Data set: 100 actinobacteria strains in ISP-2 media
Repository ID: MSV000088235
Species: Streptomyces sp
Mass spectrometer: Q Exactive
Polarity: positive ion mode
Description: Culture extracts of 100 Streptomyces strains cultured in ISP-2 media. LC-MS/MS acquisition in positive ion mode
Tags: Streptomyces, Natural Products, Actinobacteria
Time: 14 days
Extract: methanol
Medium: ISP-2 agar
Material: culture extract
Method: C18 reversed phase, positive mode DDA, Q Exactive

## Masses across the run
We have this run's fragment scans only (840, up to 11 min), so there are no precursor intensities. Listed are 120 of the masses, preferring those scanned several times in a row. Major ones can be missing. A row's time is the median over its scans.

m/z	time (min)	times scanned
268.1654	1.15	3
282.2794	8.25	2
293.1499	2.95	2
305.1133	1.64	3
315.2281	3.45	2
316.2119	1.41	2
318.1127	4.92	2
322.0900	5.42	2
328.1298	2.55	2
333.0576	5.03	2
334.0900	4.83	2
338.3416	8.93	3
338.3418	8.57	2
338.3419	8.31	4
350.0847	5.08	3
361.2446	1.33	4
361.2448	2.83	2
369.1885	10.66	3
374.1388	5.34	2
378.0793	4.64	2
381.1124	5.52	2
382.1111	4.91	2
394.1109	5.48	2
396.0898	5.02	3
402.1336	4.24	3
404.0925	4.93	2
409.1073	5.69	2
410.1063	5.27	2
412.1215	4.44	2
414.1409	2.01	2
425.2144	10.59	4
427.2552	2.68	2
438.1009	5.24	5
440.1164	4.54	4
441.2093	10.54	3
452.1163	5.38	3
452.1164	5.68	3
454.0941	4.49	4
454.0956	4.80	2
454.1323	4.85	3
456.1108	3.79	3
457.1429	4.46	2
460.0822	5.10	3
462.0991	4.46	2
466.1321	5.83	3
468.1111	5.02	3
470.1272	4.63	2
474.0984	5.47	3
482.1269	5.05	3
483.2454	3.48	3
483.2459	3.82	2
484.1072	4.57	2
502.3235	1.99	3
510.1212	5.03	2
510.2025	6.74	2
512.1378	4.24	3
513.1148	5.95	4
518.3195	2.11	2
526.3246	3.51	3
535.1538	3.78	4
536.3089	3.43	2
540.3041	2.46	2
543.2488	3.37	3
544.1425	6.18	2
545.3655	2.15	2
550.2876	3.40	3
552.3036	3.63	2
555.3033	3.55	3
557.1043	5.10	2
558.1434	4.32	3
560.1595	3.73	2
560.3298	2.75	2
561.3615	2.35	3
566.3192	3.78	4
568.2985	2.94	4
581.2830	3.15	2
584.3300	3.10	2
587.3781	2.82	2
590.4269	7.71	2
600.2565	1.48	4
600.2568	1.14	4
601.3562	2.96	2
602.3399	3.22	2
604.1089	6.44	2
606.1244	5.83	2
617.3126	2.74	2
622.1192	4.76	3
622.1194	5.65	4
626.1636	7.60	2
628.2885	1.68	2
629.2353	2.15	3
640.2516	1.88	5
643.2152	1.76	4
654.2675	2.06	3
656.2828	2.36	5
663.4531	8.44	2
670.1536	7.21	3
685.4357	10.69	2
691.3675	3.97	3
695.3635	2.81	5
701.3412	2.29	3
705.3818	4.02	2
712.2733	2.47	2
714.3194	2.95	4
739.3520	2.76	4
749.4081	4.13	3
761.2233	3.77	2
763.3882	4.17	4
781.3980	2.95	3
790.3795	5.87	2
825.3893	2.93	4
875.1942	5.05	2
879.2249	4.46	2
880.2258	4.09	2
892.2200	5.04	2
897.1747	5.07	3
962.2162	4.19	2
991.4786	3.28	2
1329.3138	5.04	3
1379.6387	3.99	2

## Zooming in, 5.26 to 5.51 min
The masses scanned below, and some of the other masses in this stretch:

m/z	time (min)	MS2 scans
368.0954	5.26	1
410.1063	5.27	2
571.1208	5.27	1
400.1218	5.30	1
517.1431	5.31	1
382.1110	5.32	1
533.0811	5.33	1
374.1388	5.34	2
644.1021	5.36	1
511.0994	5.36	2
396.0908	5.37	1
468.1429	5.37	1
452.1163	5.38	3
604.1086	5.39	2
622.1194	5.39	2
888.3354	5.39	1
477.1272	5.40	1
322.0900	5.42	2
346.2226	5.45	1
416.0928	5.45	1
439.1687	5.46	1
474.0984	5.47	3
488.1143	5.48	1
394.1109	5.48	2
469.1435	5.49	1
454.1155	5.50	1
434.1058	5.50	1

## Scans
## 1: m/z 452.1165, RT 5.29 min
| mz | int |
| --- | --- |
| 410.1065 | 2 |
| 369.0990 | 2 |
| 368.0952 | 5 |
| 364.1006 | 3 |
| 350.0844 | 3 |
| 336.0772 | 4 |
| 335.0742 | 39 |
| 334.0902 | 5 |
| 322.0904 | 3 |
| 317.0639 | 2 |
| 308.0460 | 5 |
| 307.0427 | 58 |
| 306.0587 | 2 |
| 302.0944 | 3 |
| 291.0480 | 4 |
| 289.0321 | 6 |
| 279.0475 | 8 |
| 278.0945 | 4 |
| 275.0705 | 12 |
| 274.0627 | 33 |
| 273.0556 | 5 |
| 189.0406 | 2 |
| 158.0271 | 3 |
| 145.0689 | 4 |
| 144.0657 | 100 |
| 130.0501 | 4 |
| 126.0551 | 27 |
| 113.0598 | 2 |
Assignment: C24H22NO6S+; most likely C24H21NO6S as [M+H]+. No structure assigned. A better scan would help confirm this. Estimated probability 0.72.

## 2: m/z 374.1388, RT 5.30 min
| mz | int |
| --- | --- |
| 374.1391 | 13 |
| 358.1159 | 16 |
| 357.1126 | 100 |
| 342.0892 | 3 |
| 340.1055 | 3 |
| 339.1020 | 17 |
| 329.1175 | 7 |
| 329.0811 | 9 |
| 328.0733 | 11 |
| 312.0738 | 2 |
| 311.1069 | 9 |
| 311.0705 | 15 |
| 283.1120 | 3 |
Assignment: Precursor loses NH3 to 357.1126, H2O + NH3 to 339.1020. Tentative composition C23H20NO4+. Estimated probability 0.81.

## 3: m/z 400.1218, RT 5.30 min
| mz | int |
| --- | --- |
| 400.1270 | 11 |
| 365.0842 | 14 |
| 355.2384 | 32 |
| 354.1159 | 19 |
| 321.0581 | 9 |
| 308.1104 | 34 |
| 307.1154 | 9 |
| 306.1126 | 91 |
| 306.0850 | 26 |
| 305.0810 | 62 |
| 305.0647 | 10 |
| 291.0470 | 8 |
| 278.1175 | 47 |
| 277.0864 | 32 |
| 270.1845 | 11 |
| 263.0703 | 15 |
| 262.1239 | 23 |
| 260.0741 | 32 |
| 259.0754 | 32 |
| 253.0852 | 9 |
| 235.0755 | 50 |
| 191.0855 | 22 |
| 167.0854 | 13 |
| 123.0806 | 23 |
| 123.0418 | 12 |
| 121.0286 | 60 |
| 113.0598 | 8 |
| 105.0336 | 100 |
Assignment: Precursor loses H2O + NH3 to 365.0842, CH2O2 to 354.1159. Fragments with one fitting formula: 123.0806 C8H11O+, 113.0598 C6H9O2+. Ranked ion formulas (unconfirmed): C21H22NO5S+, score 0.61. If right, neutral C21H21NO5S, [M+H]+. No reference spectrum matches.

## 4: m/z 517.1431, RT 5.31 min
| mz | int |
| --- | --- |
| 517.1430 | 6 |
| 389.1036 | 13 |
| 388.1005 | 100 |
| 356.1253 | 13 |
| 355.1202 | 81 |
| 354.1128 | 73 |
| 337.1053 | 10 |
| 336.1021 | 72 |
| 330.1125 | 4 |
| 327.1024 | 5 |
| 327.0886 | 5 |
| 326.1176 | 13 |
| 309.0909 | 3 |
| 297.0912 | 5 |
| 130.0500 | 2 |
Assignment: Precursor loses C5H7NO3 to 388.1005. Ranked ion formulas (unconfirmed): C28H25N2O6S+, score 0.46. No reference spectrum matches.

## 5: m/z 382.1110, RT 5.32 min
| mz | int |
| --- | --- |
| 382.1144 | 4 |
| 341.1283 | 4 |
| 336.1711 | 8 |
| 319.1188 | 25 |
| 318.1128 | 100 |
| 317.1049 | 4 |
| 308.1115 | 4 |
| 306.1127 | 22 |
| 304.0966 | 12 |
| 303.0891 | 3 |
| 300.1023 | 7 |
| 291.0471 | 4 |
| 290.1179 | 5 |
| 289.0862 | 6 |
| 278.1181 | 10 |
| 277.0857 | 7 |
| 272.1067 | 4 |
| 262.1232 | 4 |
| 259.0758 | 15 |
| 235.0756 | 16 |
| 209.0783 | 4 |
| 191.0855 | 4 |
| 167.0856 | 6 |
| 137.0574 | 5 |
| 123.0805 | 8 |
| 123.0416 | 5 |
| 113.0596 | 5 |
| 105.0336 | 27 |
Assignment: Fragments with one fitting formula: 123.0805 C8H11O+, 113.0596 C6H9O2+. Ranked ion formulas (unconfirmed): C21H20NO4S+, score 0.79. If right, neutral C21H19NO4S, [M+H]+. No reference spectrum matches.

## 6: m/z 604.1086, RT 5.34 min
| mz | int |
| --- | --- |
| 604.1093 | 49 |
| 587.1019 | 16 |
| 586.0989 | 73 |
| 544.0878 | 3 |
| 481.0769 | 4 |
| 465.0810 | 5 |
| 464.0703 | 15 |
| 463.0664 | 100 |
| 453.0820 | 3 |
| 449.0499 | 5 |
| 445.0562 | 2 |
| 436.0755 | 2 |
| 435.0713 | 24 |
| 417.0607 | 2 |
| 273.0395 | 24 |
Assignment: Composition C30H22NO13+; not identified further. Estimated probability 0.96.

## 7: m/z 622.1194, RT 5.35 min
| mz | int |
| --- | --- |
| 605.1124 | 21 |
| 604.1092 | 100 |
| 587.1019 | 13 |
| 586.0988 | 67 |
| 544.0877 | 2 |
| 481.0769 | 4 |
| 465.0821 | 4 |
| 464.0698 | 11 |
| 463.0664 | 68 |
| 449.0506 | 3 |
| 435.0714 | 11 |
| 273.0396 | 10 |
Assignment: C30H24NO14+; most likely C30H23NO14 as [M+H]+. No structure assigned. Estimated probability 0.92.

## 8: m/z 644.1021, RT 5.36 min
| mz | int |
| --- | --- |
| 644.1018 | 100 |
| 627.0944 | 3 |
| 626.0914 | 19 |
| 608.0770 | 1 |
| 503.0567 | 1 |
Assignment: Comes out with scan 7, and the two masses fit one molecule, C30H23NO14, as [M+H]+ there and [M+Na]+ here. So this ion is probably C30H23NNaO14+.
Structure candidates for C30H23NO14 [M+Na]+, most likely first: 0.10 COC1=CC(O)c2c(O)c3c(c(O)c2C1=O)OC1(CCc2cc4cc(C(=O)NC5=C(O)CC(O)C5=O)oc(=O)c4c(O)c2O1)C3 (in silico); 0.90 something else

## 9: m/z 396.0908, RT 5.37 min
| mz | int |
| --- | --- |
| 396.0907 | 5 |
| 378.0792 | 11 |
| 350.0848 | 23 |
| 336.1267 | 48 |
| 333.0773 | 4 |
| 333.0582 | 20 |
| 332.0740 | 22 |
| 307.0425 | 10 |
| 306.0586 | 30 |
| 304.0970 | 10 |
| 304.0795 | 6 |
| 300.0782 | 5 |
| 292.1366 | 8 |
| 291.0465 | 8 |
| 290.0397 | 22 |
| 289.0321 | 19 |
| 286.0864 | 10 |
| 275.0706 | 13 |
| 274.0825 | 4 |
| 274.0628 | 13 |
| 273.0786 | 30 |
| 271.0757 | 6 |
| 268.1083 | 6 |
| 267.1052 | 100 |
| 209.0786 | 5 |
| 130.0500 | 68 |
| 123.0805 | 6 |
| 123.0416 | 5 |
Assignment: Precursor loses H2O to 378.0792, CH2O2 to 350.0848, CH2O2 + H2O to 332.0740. Fragments with one fitting formula: 130.0500 C5H8NO3+, 123.0805 C8H11O+. Formula: undetermined. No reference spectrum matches.

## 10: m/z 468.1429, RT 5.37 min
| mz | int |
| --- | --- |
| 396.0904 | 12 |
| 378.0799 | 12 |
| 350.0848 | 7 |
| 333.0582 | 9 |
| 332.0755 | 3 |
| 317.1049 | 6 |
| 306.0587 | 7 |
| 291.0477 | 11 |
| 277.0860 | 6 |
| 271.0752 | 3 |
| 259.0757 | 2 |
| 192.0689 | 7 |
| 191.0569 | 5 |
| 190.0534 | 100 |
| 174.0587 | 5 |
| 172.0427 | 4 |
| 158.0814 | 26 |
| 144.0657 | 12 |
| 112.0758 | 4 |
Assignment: Fragments with one fitting formula: 158.0814 C7H12NO3+, 144.0657 C6H10NO3+. Formula: undetermined. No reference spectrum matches.

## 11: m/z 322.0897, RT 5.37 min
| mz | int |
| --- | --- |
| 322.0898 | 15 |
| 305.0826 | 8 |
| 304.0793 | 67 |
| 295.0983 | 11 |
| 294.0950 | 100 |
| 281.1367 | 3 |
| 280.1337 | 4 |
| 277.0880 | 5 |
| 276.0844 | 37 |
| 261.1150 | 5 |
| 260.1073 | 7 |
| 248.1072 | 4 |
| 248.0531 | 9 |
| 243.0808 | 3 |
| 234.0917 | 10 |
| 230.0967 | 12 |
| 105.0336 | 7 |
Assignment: Precursor loses H2O to 304.0793, CO to 294.0950, CH2O2 to 276.0844. C19H16NO2S+; most likely C19H15NO2S as [M+H]+. No structure assigned. Estimated probability 0.77.

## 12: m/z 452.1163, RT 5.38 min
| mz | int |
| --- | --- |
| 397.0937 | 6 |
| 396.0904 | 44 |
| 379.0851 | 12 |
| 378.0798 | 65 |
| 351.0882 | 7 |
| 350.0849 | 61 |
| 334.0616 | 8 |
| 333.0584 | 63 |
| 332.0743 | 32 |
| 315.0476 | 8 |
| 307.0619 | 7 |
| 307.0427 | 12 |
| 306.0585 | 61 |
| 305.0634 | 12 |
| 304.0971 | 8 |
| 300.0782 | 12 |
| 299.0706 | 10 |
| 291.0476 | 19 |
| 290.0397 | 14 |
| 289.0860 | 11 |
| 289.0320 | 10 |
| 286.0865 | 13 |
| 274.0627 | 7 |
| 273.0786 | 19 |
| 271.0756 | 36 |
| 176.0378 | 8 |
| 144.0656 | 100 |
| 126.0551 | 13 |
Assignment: Precursor loses C6H10O4 to 306.0585. C24H22NO6S+; most likely C24H21NO6S as [M+H]+. No structure assigned. Estimated probability 0.76.

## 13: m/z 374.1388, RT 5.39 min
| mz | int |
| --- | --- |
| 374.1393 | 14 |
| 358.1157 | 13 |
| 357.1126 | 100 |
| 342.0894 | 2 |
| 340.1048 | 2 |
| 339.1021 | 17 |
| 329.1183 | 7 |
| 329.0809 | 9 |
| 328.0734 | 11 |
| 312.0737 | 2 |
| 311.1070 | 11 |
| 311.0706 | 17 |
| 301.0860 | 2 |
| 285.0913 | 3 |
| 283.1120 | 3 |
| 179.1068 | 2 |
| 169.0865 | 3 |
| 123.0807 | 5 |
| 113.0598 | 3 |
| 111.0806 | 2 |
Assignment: Precursor loses NH3 to 357.1126, H2O + NH3 to 339.1021. Tentative composition C23H20NO4+. Estimated probability 0.81.

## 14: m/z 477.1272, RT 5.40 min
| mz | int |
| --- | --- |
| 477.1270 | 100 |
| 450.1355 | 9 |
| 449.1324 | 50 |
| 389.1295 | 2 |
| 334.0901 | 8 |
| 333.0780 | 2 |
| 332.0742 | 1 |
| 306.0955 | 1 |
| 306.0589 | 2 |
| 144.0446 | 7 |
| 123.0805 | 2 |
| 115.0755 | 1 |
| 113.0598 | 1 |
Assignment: Precursor loses CO to 449.1324. Ranked ion formulas (unconfirmed): C29H21N2O3S+, score 0.49. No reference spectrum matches.

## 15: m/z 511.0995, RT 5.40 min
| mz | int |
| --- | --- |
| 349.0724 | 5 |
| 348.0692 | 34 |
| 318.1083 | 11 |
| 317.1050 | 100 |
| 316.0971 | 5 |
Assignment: Ranked ion formulas (unconfirmed): C25H23N2O6S2+, score 0.14. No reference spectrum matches.

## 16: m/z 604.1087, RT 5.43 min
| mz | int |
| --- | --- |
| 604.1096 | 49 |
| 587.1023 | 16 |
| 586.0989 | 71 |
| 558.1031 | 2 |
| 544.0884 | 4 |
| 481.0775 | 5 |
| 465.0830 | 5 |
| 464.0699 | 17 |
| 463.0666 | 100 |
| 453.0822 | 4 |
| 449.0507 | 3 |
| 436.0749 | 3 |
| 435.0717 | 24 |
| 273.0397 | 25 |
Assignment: Appears at about the same time as scan 7, and together they fit one molecule, C30H23NO14, as [M+H]+ there and [M+H-H2O]+ here. That would make the ion C30H22NO13+.

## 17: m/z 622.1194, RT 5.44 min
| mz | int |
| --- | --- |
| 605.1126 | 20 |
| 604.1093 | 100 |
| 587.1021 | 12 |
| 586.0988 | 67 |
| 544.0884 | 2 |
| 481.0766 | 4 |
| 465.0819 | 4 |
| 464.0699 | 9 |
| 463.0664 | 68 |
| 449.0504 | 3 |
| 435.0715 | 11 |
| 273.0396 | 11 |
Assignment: C30H24NO14+; most likely C30H23NO14 as [M+H]+. No structure assigned. Estimated probability 0.92.

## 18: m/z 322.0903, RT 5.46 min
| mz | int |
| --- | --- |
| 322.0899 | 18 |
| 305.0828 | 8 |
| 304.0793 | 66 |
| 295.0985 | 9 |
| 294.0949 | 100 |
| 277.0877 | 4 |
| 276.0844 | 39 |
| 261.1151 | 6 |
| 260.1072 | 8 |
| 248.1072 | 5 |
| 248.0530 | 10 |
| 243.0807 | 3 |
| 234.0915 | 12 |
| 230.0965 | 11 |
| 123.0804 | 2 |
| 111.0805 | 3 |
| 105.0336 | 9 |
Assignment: Precursor loses H2O to 304.0793, CO to 294.0949, CH2O2 to 276.0844. C19H16NO2S+; most likely C19H15NO2S as [M+H]+. No structure assigned. Estimated probability 0.77.

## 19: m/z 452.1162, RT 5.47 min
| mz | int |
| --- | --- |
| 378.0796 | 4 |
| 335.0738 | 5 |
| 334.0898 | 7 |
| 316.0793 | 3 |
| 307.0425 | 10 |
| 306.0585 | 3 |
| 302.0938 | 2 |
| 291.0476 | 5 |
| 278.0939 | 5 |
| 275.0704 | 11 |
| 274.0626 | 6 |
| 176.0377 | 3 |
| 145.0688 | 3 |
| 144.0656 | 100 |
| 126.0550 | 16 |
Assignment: C24H22NO6S+; most likely C24H21NO6S as [M+H]+. No structure assigned. A better scan would help confirm this. Estimated probability 0.72.

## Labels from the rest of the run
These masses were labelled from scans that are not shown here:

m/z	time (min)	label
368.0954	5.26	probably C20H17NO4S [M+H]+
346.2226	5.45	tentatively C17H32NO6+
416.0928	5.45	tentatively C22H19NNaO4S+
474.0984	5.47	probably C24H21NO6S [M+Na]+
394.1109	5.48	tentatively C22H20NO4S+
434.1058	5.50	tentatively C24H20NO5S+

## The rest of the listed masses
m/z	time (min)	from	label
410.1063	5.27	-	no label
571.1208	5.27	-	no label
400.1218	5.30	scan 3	no label
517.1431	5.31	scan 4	no label
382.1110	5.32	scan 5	no label
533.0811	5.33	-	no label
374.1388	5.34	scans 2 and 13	tentatively C23H20NO4+
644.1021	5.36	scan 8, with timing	probably [M+Na]+ of the molecule that gives 622.1194 (C30H23NO14)
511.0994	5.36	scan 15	no label
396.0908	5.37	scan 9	no label
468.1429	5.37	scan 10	no label
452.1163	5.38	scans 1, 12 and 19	probably C24H21NO6S [M+H]+
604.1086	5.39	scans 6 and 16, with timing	probably [M+H-H2O]+ of the molecule that gives 622.1194 (C30H23NO14)
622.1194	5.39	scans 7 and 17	probably C30H23NO14 [M+H]+
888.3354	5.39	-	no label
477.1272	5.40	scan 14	no label
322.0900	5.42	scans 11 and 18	probably C19H15NO2S [M+H]+
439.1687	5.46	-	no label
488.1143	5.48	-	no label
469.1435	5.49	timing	probably [M+NH4]+ of the molecule that gives 474.0984 (C24H21NO6S)
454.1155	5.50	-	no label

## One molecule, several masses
- At 5.39 min, 3 masses probably come from one molecule, C30H23NO14: 622.1194 [M+H]+, 644.1021 [M+Na]+ and 604.1086 [M+H-H2O]+.
- At 5.47 min, 2 masses probably come from one molecule, C24H21NO6S: 474.0984 [M+Na]+ and 469.1435 [M+NH4]+.